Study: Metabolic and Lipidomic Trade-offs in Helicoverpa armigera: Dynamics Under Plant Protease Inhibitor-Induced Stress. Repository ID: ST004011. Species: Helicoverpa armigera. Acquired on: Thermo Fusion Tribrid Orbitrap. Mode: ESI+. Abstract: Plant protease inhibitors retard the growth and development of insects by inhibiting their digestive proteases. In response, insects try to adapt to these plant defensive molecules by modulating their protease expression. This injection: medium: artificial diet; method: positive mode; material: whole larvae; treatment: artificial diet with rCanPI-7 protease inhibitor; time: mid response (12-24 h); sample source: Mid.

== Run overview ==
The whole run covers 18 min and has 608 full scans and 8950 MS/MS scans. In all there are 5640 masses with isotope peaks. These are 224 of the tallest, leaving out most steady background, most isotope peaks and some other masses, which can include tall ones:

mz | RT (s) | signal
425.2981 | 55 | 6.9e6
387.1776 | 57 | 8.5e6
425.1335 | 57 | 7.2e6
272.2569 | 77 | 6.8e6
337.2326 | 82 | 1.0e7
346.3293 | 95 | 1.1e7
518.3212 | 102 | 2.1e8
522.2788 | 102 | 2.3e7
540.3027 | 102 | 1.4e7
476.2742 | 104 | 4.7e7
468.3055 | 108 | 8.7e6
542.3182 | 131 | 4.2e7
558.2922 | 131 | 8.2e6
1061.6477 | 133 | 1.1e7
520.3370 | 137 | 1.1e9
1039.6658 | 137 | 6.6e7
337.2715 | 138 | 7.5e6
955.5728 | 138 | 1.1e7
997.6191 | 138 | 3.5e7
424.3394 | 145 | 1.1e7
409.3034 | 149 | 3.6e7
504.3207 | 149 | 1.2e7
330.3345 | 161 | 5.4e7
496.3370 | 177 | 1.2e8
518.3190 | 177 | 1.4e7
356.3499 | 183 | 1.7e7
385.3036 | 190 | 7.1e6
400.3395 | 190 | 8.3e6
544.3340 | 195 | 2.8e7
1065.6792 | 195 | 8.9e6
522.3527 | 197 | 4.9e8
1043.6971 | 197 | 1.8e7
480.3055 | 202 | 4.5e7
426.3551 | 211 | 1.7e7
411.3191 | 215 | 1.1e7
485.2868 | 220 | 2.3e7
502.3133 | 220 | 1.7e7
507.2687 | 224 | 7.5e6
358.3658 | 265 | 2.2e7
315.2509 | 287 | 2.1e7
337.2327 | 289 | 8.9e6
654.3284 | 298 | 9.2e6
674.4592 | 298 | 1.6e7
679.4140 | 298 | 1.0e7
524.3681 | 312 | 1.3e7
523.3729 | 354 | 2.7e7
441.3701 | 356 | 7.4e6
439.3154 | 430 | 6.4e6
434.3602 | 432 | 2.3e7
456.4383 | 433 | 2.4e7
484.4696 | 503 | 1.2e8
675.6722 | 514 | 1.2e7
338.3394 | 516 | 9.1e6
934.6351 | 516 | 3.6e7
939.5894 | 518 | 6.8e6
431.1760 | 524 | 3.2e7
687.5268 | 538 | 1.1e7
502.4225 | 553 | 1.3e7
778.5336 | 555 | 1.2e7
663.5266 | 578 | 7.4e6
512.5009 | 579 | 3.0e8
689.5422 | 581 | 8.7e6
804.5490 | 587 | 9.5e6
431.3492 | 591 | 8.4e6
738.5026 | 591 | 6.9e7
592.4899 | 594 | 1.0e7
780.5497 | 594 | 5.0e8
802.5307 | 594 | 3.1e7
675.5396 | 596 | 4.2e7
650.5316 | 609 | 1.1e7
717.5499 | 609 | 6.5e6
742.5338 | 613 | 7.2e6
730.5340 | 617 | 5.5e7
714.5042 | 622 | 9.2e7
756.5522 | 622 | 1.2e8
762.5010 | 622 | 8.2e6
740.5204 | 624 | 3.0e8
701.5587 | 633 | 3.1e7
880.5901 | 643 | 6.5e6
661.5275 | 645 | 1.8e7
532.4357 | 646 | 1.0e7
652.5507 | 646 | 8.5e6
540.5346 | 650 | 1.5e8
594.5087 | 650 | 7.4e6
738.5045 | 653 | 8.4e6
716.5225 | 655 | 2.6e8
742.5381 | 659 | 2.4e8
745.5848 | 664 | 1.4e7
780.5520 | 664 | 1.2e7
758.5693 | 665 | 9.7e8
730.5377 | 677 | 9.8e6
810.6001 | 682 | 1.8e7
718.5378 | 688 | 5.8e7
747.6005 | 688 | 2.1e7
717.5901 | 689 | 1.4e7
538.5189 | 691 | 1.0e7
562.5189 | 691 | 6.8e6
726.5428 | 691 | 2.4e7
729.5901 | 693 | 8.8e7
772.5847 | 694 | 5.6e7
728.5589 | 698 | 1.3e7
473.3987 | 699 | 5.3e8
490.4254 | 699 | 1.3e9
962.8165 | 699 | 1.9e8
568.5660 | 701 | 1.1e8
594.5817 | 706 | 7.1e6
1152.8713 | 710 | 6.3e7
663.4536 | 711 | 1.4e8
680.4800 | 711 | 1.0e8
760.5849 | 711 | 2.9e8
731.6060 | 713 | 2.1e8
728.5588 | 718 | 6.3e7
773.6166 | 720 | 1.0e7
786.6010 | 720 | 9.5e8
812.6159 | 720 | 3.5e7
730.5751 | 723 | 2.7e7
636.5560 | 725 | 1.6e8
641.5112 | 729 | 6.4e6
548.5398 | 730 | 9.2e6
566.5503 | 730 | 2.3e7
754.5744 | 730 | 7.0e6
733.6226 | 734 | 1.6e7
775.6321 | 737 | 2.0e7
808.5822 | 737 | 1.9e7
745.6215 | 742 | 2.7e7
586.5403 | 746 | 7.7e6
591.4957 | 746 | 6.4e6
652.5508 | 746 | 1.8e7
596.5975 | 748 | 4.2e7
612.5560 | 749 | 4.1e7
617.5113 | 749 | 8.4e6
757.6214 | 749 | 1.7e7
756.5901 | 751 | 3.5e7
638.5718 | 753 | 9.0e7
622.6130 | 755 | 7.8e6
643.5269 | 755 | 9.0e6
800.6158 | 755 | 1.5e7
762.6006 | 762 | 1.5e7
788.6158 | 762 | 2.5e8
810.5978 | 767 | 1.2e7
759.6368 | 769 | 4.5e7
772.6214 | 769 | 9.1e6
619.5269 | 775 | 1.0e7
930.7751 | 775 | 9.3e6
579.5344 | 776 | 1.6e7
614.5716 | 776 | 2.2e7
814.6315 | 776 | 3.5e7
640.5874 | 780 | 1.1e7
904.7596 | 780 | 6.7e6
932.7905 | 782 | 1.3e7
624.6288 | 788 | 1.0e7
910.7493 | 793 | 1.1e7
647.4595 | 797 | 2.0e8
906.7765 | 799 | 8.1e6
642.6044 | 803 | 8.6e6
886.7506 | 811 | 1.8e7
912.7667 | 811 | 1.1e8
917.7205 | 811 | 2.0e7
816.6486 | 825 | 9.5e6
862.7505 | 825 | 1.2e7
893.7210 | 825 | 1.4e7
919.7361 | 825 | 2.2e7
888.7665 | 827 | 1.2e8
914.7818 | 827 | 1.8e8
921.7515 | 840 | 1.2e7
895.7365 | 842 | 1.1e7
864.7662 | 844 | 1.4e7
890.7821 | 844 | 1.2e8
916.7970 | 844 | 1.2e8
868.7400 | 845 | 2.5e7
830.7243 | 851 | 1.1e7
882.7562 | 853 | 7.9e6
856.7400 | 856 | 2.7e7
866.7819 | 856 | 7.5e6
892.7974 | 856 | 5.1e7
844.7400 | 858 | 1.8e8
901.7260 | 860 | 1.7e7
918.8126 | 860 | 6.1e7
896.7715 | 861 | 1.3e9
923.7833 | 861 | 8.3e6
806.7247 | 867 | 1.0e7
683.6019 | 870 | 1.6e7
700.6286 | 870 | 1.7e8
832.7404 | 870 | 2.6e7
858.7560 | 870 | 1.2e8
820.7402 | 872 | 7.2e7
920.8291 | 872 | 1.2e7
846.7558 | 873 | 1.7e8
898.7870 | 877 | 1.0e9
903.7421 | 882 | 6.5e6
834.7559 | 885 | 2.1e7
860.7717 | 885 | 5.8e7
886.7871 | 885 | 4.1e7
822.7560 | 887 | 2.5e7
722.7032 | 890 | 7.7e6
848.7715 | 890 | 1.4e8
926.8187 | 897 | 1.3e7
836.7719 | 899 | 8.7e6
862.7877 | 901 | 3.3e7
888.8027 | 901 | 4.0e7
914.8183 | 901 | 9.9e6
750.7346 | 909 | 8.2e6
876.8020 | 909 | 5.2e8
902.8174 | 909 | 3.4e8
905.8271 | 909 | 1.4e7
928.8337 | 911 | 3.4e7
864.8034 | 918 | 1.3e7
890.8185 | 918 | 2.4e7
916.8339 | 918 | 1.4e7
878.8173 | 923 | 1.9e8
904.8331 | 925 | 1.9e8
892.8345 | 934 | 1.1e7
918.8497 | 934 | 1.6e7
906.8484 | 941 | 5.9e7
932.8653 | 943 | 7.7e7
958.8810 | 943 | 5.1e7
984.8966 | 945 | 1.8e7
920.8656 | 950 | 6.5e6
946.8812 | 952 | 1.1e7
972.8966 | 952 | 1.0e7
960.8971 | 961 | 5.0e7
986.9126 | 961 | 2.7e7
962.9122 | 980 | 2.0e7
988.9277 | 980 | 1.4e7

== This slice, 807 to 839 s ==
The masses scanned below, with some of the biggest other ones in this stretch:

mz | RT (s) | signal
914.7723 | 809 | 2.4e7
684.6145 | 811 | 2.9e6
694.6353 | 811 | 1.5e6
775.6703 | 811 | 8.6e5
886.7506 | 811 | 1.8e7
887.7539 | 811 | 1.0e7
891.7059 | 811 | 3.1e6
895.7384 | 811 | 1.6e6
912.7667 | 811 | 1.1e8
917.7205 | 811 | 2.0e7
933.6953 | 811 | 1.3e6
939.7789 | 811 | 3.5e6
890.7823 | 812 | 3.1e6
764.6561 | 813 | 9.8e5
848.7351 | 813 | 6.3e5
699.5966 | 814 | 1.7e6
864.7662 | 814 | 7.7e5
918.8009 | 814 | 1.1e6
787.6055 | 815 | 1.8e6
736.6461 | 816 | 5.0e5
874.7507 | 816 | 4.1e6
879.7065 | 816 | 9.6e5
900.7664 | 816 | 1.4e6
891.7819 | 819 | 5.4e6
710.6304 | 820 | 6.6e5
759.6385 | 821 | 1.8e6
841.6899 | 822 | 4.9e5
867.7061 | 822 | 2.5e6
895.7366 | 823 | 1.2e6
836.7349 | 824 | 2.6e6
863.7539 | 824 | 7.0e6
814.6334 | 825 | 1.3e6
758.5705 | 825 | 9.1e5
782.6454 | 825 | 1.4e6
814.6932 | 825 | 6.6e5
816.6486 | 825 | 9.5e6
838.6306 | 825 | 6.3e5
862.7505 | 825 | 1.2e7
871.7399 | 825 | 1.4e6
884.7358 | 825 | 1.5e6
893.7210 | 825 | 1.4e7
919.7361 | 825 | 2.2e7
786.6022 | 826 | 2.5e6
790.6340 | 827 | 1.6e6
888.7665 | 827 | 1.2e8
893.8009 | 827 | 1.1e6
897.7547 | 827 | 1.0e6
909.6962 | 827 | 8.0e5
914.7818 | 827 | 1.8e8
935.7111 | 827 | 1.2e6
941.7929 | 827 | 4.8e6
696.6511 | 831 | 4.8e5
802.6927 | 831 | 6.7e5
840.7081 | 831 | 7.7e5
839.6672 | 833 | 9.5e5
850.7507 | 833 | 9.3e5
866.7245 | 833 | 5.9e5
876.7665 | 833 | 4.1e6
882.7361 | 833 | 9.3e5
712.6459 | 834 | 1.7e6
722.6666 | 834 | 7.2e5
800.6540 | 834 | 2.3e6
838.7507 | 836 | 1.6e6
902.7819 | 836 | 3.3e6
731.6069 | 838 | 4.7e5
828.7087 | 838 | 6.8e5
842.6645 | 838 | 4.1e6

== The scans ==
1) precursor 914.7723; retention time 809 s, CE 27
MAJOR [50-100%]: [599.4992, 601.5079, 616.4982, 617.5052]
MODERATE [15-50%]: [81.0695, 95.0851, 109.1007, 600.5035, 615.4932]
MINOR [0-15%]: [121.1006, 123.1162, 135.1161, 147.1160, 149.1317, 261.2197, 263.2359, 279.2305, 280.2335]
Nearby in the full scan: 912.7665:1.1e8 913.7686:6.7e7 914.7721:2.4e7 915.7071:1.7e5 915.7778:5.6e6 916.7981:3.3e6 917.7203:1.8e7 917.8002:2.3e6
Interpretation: Ion formula C57H104NO7+; adduct and structure open. Estimated probability 0.98. Likely class: Glycerolipids.
Peak formulas, by exact mass:
  81.0695 C6H9+
  95.0851 C7H11+
  109.1007 C8H13+
  121.1006 C9H13+
  123.1162 C9H15+
  135.1161 C10H15+
  147.1160 C11H15+
  149.1317 C11H17+
  261.2197 C18H29O+
  263.2359 C18H31O+
  279.2305 C18H31O2+
  599.4992 C39H67O4+
  615.4932 C39H67O5+
  617.5052 C39H69O5+

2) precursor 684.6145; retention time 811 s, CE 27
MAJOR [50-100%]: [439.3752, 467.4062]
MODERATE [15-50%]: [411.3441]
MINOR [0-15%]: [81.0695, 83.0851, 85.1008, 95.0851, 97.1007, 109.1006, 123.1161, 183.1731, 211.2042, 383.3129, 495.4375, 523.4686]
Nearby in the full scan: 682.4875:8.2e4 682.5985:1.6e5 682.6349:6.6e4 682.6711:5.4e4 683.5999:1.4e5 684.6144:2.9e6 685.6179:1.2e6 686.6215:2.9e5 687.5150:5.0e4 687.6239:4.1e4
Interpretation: C41H82NO6+; most likely C41H78O6 as [M+NH4]+. No structure assigned. Estimated probability 0.93. Likely class: Glycerolipids. A better scan would help confirm this.
Peak formulas, by exact mass:
  95.0851 C7H11+
  109.1006 C8H13+
  123.1161 C9H15+
  183.1731 C12H23O+
  211.2042 C14H27O+
  383.3129 C23H43O4+
  411.3441 C25H47O4+
  439.3752 C27H51O4+
  467.4062 C29H55O4+
  495.4375 C31H59O4+
  523.4686 C33H63O4+

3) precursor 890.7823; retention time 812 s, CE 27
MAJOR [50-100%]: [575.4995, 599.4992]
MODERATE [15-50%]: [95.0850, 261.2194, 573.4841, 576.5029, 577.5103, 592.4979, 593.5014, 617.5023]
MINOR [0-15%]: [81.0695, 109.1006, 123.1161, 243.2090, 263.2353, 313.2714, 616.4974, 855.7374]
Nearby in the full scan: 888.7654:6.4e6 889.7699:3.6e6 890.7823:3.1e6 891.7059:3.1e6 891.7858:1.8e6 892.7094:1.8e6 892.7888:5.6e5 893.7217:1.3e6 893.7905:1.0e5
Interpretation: Ion formula probably C55H104NO7+.
Peak formulas, by exact mass:
  81.0695 C6H9+
  95.0850 C7H11+
  109.1006 C8H13+
  123.1161 C9H15+
  243.2090 C18H27+
  261.2194 C18H29O+
  263.2353 C18H31O+
  313.2714 C19H37O3+
  573.4841 C37H65O4+
  575.4995 C37H67O4+
  577.5103 C37H69O4+
  855.7374 C55H99O6+ (H2O + NH3 lost)

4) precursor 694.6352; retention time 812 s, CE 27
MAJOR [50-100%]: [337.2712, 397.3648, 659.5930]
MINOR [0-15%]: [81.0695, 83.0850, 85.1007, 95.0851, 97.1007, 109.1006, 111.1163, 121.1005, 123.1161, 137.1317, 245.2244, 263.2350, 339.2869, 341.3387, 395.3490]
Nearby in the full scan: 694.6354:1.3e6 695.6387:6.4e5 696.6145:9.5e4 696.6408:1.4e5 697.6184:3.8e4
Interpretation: Ion formula probably C43H84NO5+.
Peak formulas, by exact mass:
  81.0695 C6H9+
  95.0851 C7H11+
  97.1007 C7H13+
  109.1006 C8H13+
  123.1161 C9H15+
  245.2244 C18H29+
  263.2350 C18H31O+
  337.2712 C21H37O3+
  339.2869 C21H39O3+
  395.3490 C25H47O3+
  397.3648 C25H49O3+
  659.5930 C43H79O4+ (H2O + NH3 lost)

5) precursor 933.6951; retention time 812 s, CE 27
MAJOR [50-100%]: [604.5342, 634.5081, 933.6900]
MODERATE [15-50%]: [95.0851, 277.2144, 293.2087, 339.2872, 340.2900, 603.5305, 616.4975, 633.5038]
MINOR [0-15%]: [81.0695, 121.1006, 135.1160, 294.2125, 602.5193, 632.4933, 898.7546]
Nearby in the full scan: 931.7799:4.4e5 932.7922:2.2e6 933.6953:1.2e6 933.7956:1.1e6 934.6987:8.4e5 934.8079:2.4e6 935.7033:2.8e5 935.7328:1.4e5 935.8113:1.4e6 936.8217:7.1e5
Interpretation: Ion formula probably C57H98KO7+.
Peak formulas, by exact mass:
  81.0695 C6H9+
  95.0851 C7H11+
  121.1006 C9H13+
  135.1160 C10H15+
  277.2144 C18H29O2+
  293.2087 C18H29O3+
  339.2872 C21H39O3+
  933.6900 C57H98KO7+ (precursor)

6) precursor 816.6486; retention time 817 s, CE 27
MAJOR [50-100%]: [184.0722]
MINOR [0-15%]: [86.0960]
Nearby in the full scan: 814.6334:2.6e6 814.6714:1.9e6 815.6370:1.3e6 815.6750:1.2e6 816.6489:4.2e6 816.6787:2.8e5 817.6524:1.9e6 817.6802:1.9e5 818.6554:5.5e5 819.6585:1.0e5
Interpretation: C46H91NO8P+; most likely C46H90NO8P as [M+H]+. No structure assigned. Estimated probability 1.00.
Peak formulas, by exact mass:
  184.0722 C5H15NO4P+

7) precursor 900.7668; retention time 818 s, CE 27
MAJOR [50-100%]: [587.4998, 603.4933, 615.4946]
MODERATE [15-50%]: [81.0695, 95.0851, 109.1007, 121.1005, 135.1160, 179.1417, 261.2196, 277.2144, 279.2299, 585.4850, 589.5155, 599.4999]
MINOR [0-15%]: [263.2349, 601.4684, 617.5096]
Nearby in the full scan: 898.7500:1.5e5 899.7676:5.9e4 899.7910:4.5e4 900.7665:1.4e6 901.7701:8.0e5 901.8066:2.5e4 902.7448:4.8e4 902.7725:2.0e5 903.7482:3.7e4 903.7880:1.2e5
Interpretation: Ion formula probably C56H102NO7+.
Peak formulas, by exact mass:
  81.0695 C6H9+
  95.0851 C7H11+
  109.1007 C8H13+
  121.1005 C9H13+
  135.1160 C10H15+
  179.1417 C12H19O+
  261.2196 C18H29O+
  263.2349 C18H31O+
  277.2144 C18H29O2+
  279.2299 C18H31O2+
  585.4850 C38H65O4+
  587.4998 C38H67O4+
  589.5155 C38H69O4+
  599.4999 C39H67O4+
  603.4933 C38H67O5+
  615.4946 C39H67O5+
  617.5096 C39H69O5+

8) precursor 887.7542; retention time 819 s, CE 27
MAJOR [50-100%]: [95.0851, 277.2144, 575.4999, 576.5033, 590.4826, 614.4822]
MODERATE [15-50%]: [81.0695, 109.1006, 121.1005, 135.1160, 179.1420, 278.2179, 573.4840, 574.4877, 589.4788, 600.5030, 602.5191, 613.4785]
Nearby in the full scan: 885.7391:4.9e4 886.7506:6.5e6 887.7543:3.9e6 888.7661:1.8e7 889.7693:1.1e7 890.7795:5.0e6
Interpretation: Ion formula probably C55H100NO7+.

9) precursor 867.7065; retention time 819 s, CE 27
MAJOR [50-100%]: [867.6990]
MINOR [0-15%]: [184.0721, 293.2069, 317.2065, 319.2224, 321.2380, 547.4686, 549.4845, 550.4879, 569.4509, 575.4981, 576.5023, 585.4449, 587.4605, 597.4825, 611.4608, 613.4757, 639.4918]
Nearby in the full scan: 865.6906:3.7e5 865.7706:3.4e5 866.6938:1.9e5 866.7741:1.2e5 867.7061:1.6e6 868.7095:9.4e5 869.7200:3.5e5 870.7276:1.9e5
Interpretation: Ion formula probably C53H96NaO7+.
Peak formulas, by exact mass:
  611.4608 C37H64NaO5+
  639.4918 C39H68NaO5+
  867.6990 C53H96NaO7+ (precursor)

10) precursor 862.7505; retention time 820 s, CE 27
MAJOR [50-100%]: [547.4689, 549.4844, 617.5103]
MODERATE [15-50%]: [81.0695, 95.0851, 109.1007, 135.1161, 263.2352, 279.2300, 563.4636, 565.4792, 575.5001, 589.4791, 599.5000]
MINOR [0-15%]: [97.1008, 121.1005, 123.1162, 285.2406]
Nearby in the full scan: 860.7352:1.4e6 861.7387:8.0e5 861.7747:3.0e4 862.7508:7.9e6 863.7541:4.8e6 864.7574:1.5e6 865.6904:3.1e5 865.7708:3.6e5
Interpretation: Ion formula probably C53H100NO7+.
Peak formulas, by exact mass:
  81.0695 C6H9+
  95.0851 C7H11+
  97.1008 C7H13+
  109.1007 C8H13+
  121.1005 C9H13+
  123.1162 C9H15+
  135.1161 C10H15+
  263.2352 C18H31O+
  279.2300 C18H31O2+
  285.2406 C17H33O3+
  547.4689 C35H63O4+
  549.4844 C35H65O4+
  563.4636 C35H63O5+
  565.4792 C35H65O5+
  575.5001 C37H67O4+
  589.4791 C37H65O5+
  617.5103 C39H69O5+

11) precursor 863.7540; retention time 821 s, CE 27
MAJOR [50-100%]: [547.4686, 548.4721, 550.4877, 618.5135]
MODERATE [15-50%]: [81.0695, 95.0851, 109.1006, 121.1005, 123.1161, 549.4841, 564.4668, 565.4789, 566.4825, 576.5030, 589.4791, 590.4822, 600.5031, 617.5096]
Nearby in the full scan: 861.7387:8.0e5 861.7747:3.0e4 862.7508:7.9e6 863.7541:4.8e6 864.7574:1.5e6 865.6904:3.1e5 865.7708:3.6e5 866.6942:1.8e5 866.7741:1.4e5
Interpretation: Ion formula probably C53H100NO7+.

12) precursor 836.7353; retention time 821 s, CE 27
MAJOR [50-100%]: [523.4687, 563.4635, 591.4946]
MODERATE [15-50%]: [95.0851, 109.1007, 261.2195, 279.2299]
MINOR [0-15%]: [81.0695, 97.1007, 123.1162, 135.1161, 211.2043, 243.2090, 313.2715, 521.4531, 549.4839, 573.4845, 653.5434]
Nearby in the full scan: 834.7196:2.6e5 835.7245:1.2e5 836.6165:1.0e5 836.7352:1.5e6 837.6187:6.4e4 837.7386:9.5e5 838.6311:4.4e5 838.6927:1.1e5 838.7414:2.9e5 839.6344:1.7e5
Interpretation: Ion formula probably C51H98NO7+.
Peak formulas, by exact mass:
  81.0695 C6H9+
  95.0851 C7H11+
  97.1007 C7H13+
  109.1007 C8H13+
  123.1162 C9H15+
  135.1161 C10H15+
  211.2043 C14H27O+
  243.2090 C18H27+
  261.2195 C18H29O+
  279.2299 C18H31O2+
  313.2715 C19H37O3+
  521.4531 C33H61O4+
  523.4687 C33H63O4+
  549.4839 C35H65O4+
  563.4635 C35H63O5+
  591.4946 C37H67O5+

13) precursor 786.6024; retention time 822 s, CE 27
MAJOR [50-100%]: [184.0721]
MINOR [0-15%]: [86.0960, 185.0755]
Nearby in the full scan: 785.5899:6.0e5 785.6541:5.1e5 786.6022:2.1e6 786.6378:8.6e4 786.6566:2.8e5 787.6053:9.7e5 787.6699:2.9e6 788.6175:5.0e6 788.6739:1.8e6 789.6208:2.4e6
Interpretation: Ion formula C44H85NO8P+; adduct and structure open. Estimated probability 1.00.
Peak formulas, by exact mass:
  184.0721 C5H15NO4P+

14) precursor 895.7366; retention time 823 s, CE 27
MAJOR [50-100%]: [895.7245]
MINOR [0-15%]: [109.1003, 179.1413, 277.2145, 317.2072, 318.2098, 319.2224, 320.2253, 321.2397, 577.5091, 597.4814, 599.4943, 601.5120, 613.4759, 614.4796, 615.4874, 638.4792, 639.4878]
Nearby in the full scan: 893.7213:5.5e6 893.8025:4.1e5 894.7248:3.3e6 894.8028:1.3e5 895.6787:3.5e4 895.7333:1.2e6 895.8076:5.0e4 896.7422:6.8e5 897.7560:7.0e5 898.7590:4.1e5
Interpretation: Ion formula probably C55H100NaO7+.
Peak formulas, by exact mass:
  109.1003 C8H13+
  577.5091 C35H70NaO4+
  615.4874 C37H68NaO5+
  639.4878 C39H68NaO5+
  895.7245 C55H100NaO7+ (precursor)

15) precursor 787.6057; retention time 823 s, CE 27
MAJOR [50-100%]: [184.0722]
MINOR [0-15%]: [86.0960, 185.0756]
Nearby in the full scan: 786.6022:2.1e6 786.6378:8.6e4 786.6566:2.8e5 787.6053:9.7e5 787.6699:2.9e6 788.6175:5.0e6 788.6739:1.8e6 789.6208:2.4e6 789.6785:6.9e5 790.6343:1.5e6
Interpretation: Ion formula C44H85NO8P+; adduct and structure open. What was isolated is the M+1 isotope of that ion. Estimated probability 0.96. The spectrum may be mixed.

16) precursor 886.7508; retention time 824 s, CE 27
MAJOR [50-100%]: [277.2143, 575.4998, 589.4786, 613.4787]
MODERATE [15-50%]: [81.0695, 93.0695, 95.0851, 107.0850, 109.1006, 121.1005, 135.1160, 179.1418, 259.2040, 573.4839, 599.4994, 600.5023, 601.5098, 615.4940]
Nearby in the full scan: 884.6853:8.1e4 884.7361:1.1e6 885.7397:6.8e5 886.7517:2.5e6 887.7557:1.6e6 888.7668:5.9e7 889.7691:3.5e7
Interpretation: Ion formula C55H100NO7+; adduct and structure open. Estimated probability 0.95.
Peak formulas, by exact mass:
  81.0695 C6H9+
  93.0695 C7H9+
  95.0851 C7H11+
  107.0850 C8H11+
  109.1006 C8H13+
  121.1005 C9H13+
  135.1160 C10H15+
  179.1418 C12H19O+
  259.2040 C18H27O+
  277.2143 C18H29O2+
  573.4839 C37H65O4+
  575.4998 C37H67O4+
  589.4786 C37H65O5+
  599.4994 C39H67O4+
  600.5023 C38H66NO4+
  601.5098 C39H69O4+
  613.4787 C39H65O5+
  615.4940 C39H67O5+

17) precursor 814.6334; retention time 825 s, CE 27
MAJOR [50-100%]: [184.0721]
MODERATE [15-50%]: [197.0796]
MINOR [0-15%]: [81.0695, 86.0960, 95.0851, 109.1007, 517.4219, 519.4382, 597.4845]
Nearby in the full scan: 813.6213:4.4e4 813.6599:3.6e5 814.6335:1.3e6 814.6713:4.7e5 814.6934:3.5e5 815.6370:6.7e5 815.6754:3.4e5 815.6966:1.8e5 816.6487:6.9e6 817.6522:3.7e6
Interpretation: C46H89NO8P+; most likely C46H88NO8P as [M+H]+. No structure assigned. Estimated probability 0.93. Likely class: Glycerophospholipids.
Peak formulas, by exact mass:
  184.0721 C5H15NO4P+
  197.0796 C10H13O4+
  517.4219 C33H57O4+

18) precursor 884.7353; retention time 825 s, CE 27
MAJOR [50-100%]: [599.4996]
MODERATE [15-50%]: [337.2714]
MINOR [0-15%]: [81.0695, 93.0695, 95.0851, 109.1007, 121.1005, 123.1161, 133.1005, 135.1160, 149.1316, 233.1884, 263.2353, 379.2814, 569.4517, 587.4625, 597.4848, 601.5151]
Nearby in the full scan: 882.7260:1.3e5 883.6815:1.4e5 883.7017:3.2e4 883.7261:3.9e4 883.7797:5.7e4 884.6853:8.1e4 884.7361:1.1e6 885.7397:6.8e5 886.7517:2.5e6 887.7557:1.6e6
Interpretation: Ion formula probably C53H99NNaO7+. Another ion of the same compound would help confirm this. Estimated probability 0.90.
Peak formulas, by exact mass:
  81.0695 C6H9+
  95.0851 C7H11+
  109.1007 C8H13+
  121.1005 C9H13+
  123.1161 C9H15+

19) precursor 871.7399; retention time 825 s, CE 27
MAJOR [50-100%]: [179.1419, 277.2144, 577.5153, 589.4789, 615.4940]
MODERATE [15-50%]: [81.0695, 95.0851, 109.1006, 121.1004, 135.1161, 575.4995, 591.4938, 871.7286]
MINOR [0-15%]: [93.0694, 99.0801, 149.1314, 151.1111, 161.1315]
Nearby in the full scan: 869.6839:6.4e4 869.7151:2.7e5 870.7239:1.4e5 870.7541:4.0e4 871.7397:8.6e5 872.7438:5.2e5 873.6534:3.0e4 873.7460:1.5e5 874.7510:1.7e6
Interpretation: Ion formula probably C55H99O7+.
Peak formulas, by exact mass:
  81.0695 C6H9+
  93.0694 C7H9+
  95.0851 C7H11+
  99.0801 C6H11O+
  109.1006 C8H13+
  121.1004 C9H13+
  135.1161 C10H15+
  149.1314 C11H17+
  151.1111 C10H15O+
  161.1315 C12H17+
  179.1419 C12H19O+
  277.2144 C18H29O2+
  575.4995 C37H67O4+
  577.5153 C37H69O4+
  589.4789 C37H65O5+
  591.4938 C37H67O5+
  615.4940 C39H67O5+
  871.7286 C55H99O7+ (precursor)

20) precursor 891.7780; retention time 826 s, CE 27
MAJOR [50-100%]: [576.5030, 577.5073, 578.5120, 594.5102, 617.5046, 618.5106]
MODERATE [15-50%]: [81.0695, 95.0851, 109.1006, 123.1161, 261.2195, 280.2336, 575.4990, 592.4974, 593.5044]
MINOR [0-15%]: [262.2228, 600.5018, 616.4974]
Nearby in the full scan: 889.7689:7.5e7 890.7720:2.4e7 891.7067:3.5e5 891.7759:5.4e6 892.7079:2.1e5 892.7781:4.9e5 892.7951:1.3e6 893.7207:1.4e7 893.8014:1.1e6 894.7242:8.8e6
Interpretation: Ion formula C55H104NO7+; adduct and structure open. What was isolated is the M+1 isotope of that ion. Estimated probability 0.97.

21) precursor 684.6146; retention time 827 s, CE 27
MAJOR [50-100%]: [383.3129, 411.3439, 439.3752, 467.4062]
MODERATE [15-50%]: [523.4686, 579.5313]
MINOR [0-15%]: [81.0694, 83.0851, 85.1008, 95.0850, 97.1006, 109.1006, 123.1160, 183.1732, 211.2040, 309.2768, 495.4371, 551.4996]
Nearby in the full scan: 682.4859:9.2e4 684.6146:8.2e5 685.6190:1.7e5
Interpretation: C41H82NO6+; most likely C41H78O6 as [M+NH4]+. No structure assigned. Estimated probability 0.96.
Peak formulas, by exact mass:
  81.0694 C6H9+
  83.0851 C6H11+
  85.1008 C6H13+
  95.0850 C7H11+
  97.1006 C7H13+
  109.1006 C8H13+
  123.1160 C9H15+
  183.1732 C12H23O+
  211.2040 C14H27O+
  309.2768 C20H37O2+
  383.3129 C23H43O4+
  411.3439 C25H47O4+
  439.3752 C27H51O4+
  467.4062 C29H55O4+
  495.4371 C31H59O4+
  523.4686 C33H63O4+
  551.4996 C35H67O4+
  579.5313 C37H71O4+

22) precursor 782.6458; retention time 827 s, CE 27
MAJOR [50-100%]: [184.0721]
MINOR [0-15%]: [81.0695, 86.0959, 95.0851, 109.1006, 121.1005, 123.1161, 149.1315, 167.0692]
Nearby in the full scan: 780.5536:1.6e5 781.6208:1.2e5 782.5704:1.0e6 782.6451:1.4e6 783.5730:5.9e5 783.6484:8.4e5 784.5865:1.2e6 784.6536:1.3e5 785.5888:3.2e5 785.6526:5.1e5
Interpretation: Ion formula probably C46H89NO6P+. Another ion of the same compound would help confirm this. Estimated probability 0.54.
Peak formulas, by exact mass:
  167.0692 C9H11O3+
  184.0721 C5H15NO4P+

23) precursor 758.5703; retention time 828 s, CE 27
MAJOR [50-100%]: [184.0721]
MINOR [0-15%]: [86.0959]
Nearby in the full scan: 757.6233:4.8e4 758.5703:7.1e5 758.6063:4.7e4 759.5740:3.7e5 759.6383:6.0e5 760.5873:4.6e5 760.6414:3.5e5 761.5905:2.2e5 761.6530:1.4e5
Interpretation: C42H81NO8P+; most likely C42H80NO8P as [M+H]+. No structure assigned. Estimated probability 0.94.
Peak formulas, by exact mass:
  184.0721 C5H15NO4P+

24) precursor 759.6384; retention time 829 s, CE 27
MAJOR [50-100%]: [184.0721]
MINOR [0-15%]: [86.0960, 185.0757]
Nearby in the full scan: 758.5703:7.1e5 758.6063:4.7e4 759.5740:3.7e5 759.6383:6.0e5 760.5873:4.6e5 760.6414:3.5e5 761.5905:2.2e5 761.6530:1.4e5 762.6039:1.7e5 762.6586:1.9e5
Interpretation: [M+H]+ of SM 38:1;O2, C43H87N2O6P. Estimated probability 1.00.
Peak formulas, by exact mass:
  184.0721 C5H15NO4P+

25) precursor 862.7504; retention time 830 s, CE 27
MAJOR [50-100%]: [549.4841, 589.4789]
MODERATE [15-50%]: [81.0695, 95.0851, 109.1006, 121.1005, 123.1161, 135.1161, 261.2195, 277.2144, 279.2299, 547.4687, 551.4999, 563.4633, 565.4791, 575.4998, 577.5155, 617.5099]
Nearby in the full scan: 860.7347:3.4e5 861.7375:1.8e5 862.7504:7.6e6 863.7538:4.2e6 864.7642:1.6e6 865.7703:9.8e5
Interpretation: Ion formula probably C53H100NO7+.
Peak formulas, by exact mass:
  81.0695 C6H9+
  95.0851 C7H11+
  109.1006 C8H13+
  121.1005 C9H13+
  123.1161 C9H15+
  135.1161 C10H15+
  261.2195 C18H29O+
  277.2144 C18H29O2+
  279.2299 C18H31O2+
  547.4687 C35H63O4+
  549.4841 C35H65O4+
  551.4999 C35H67O4+
  563.4633 C35H63O5+
  565.4791 C35H65O5+
  575.4998 C37H67O4+
  577.5155 C37H69O4+
  589.4789 C37H65O5+
  617.5099 C39H69O5+

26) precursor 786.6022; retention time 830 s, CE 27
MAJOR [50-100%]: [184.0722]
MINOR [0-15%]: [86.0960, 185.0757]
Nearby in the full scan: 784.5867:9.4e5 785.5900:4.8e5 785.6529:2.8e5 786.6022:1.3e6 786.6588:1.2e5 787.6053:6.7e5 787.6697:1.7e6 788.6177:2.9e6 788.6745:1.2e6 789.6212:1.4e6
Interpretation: Ion formula C44H85NO8P+; adduct and structure open. Estimated probability 1.00.
Peak formulas, by exact mass:
  184.0722 C5H15NO4P+

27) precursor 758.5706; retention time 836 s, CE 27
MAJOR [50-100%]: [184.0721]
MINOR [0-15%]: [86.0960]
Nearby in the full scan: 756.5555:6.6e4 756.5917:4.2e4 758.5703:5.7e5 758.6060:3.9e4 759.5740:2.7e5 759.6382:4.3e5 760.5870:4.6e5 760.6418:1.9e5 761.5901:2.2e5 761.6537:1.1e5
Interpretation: [M+H]+ of PC 34:2, C42H80NO8P. Estimated probability 0.99.
Peak formulas, by exact mass:
  184.0721 C5H15NO4P+

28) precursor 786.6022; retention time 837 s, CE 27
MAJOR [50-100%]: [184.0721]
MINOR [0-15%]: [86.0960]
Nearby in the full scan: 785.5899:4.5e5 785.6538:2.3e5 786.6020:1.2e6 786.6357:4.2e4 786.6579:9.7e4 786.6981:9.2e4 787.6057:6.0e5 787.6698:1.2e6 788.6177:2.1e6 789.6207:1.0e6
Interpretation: Ion formula C44H85NO8P+; adduct and structure open. Estimated probability 1.00.
Peak formulas, by exact mass:
  184.0721 C5H15NO4P+

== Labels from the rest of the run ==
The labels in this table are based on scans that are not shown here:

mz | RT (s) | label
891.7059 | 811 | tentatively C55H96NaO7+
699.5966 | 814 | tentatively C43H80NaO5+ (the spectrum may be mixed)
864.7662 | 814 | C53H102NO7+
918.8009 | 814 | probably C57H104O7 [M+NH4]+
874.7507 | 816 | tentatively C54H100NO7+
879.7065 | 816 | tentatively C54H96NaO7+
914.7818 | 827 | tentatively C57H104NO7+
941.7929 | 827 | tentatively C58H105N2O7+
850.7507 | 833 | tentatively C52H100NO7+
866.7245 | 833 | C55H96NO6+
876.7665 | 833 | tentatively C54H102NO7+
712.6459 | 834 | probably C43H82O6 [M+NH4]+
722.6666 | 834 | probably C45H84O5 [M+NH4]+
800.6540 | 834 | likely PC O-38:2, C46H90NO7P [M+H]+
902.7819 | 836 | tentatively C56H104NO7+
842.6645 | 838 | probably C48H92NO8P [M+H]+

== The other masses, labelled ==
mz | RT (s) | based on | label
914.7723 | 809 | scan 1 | C57H104NO7+
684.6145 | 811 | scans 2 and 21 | probably C41H78O6 [M+NH4]+
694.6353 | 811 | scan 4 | tentatively C43H84NO5+
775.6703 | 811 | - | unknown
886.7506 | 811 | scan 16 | C55H100NO7+
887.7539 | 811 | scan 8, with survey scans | probably an isotope peak of 886.7506
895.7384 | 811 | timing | probably [M+H]+ of the molecule that gives 933.6953 (tentatively C57H98O7)
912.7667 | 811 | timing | probably [M+NH4]+ of the molecule that gives 933.6953 (tentatively C57H98O7)
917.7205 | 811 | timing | probably [M+Na]+ of the molecule that gives 933.6953 (tentatively C57H98O7)
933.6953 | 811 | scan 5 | tentatively C57H98KO7+, which with 895.7384, 917.7205 and 912.7667 fits [M+K]+ of C57H98O7
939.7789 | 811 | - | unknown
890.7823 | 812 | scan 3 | tentatively C55H104NO7+
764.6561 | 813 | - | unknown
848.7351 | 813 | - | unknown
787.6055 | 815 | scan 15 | perhaps an isotope peak of C44H85NO8P+
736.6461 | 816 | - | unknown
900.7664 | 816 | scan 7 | tentatively C56H102NO7+
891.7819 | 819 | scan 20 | perhaps an isotope peak of C55H104NO7+
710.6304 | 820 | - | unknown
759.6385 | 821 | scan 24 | SM 38:1;O2, C43H87N2O6P [M+H]+
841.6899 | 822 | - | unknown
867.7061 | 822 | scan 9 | tentatively C53H96NaO7+
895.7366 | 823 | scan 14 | tentatively C55H100NaO7+
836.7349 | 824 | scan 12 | tentatively C51H98NO7+
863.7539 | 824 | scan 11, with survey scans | probably an isotope peak of 862.7505
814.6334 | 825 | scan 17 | probably C46H88NO8P [M+H]+
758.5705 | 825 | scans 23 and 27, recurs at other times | PC 34:2, C42H80NO8P [M+H]+ (perhaps background, or a peak's tail)
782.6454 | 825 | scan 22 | tentatively C46H89NO6P+
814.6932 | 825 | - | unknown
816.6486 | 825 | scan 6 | probably C46H90NO8P [M+H]+
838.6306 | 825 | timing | probably [M+Na]+ of the molecule that gives 816.6486 (C46H90NO8P)
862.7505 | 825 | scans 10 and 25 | tentatively C53H100NO7+
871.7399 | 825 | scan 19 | tentatively C55H99O7+, which with 893.7210, 888.7665 and 909.6962 fits [M+H]+ of C55H98O7
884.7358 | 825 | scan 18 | tentatively C53H99NNaO7+
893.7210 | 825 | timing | probably [M+Na]+ of the molecule that gives 871.7399 (tentatively C55H98O7)
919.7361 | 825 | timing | probably [M+Na]+ of the molecule that gives 914.7818 (tentatively C57H100O7)
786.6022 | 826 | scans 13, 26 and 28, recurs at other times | C44H85NO8P+ (perhaps background, or a peak's tail)
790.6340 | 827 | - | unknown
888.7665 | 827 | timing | probably [M+NH4]+ of the molecule that gives 871.7399 (tentatively C55H98O7)
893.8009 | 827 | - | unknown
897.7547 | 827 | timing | probably [M+H]+ of the molecule that gives 914.7818 (tentatively C57H100O7)
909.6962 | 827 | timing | probably [M+K]+ of the molecule that gives 871.7399 (tentatively C55H98O7)
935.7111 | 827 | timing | probably [M+K]+ of the molecule that gives 914.7818 (tentatively C57H100O7)
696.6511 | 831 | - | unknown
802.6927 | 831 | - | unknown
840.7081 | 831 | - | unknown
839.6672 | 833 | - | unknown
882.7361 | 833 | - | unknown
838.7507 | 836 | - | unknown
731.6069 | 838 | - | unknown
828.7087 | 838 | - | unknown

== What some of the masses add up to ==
- At 811 s, 4 masses probably come from one molecule, C57H98O7: 933.6953 [M+K]+, 895.7384 [M+H]+, 917.7205 [M+Na]+ and 912.7667 [M+NH4]+.
- At 825 s, 2 masses probably come from one molecule, C46H90NO8P: 816.6486 [M+H]+ and 838.6306 [M+Na]+.
- At 825 s, 4 masses probably come from one molecule, C55H98O7: 871.7399 [M+H]+, 893.7210 [M+Na]+, 888.7665 [M+NH4]+ and 909.6962 [M+K]+.
- At 827 s, 4 masses probably come from one molecule, C57H100O7: 914.7818 [M+NH4]+, 897.7547 [M+H]+, 919.7361 [M+Na]+ and 935.7111 [M+K]+.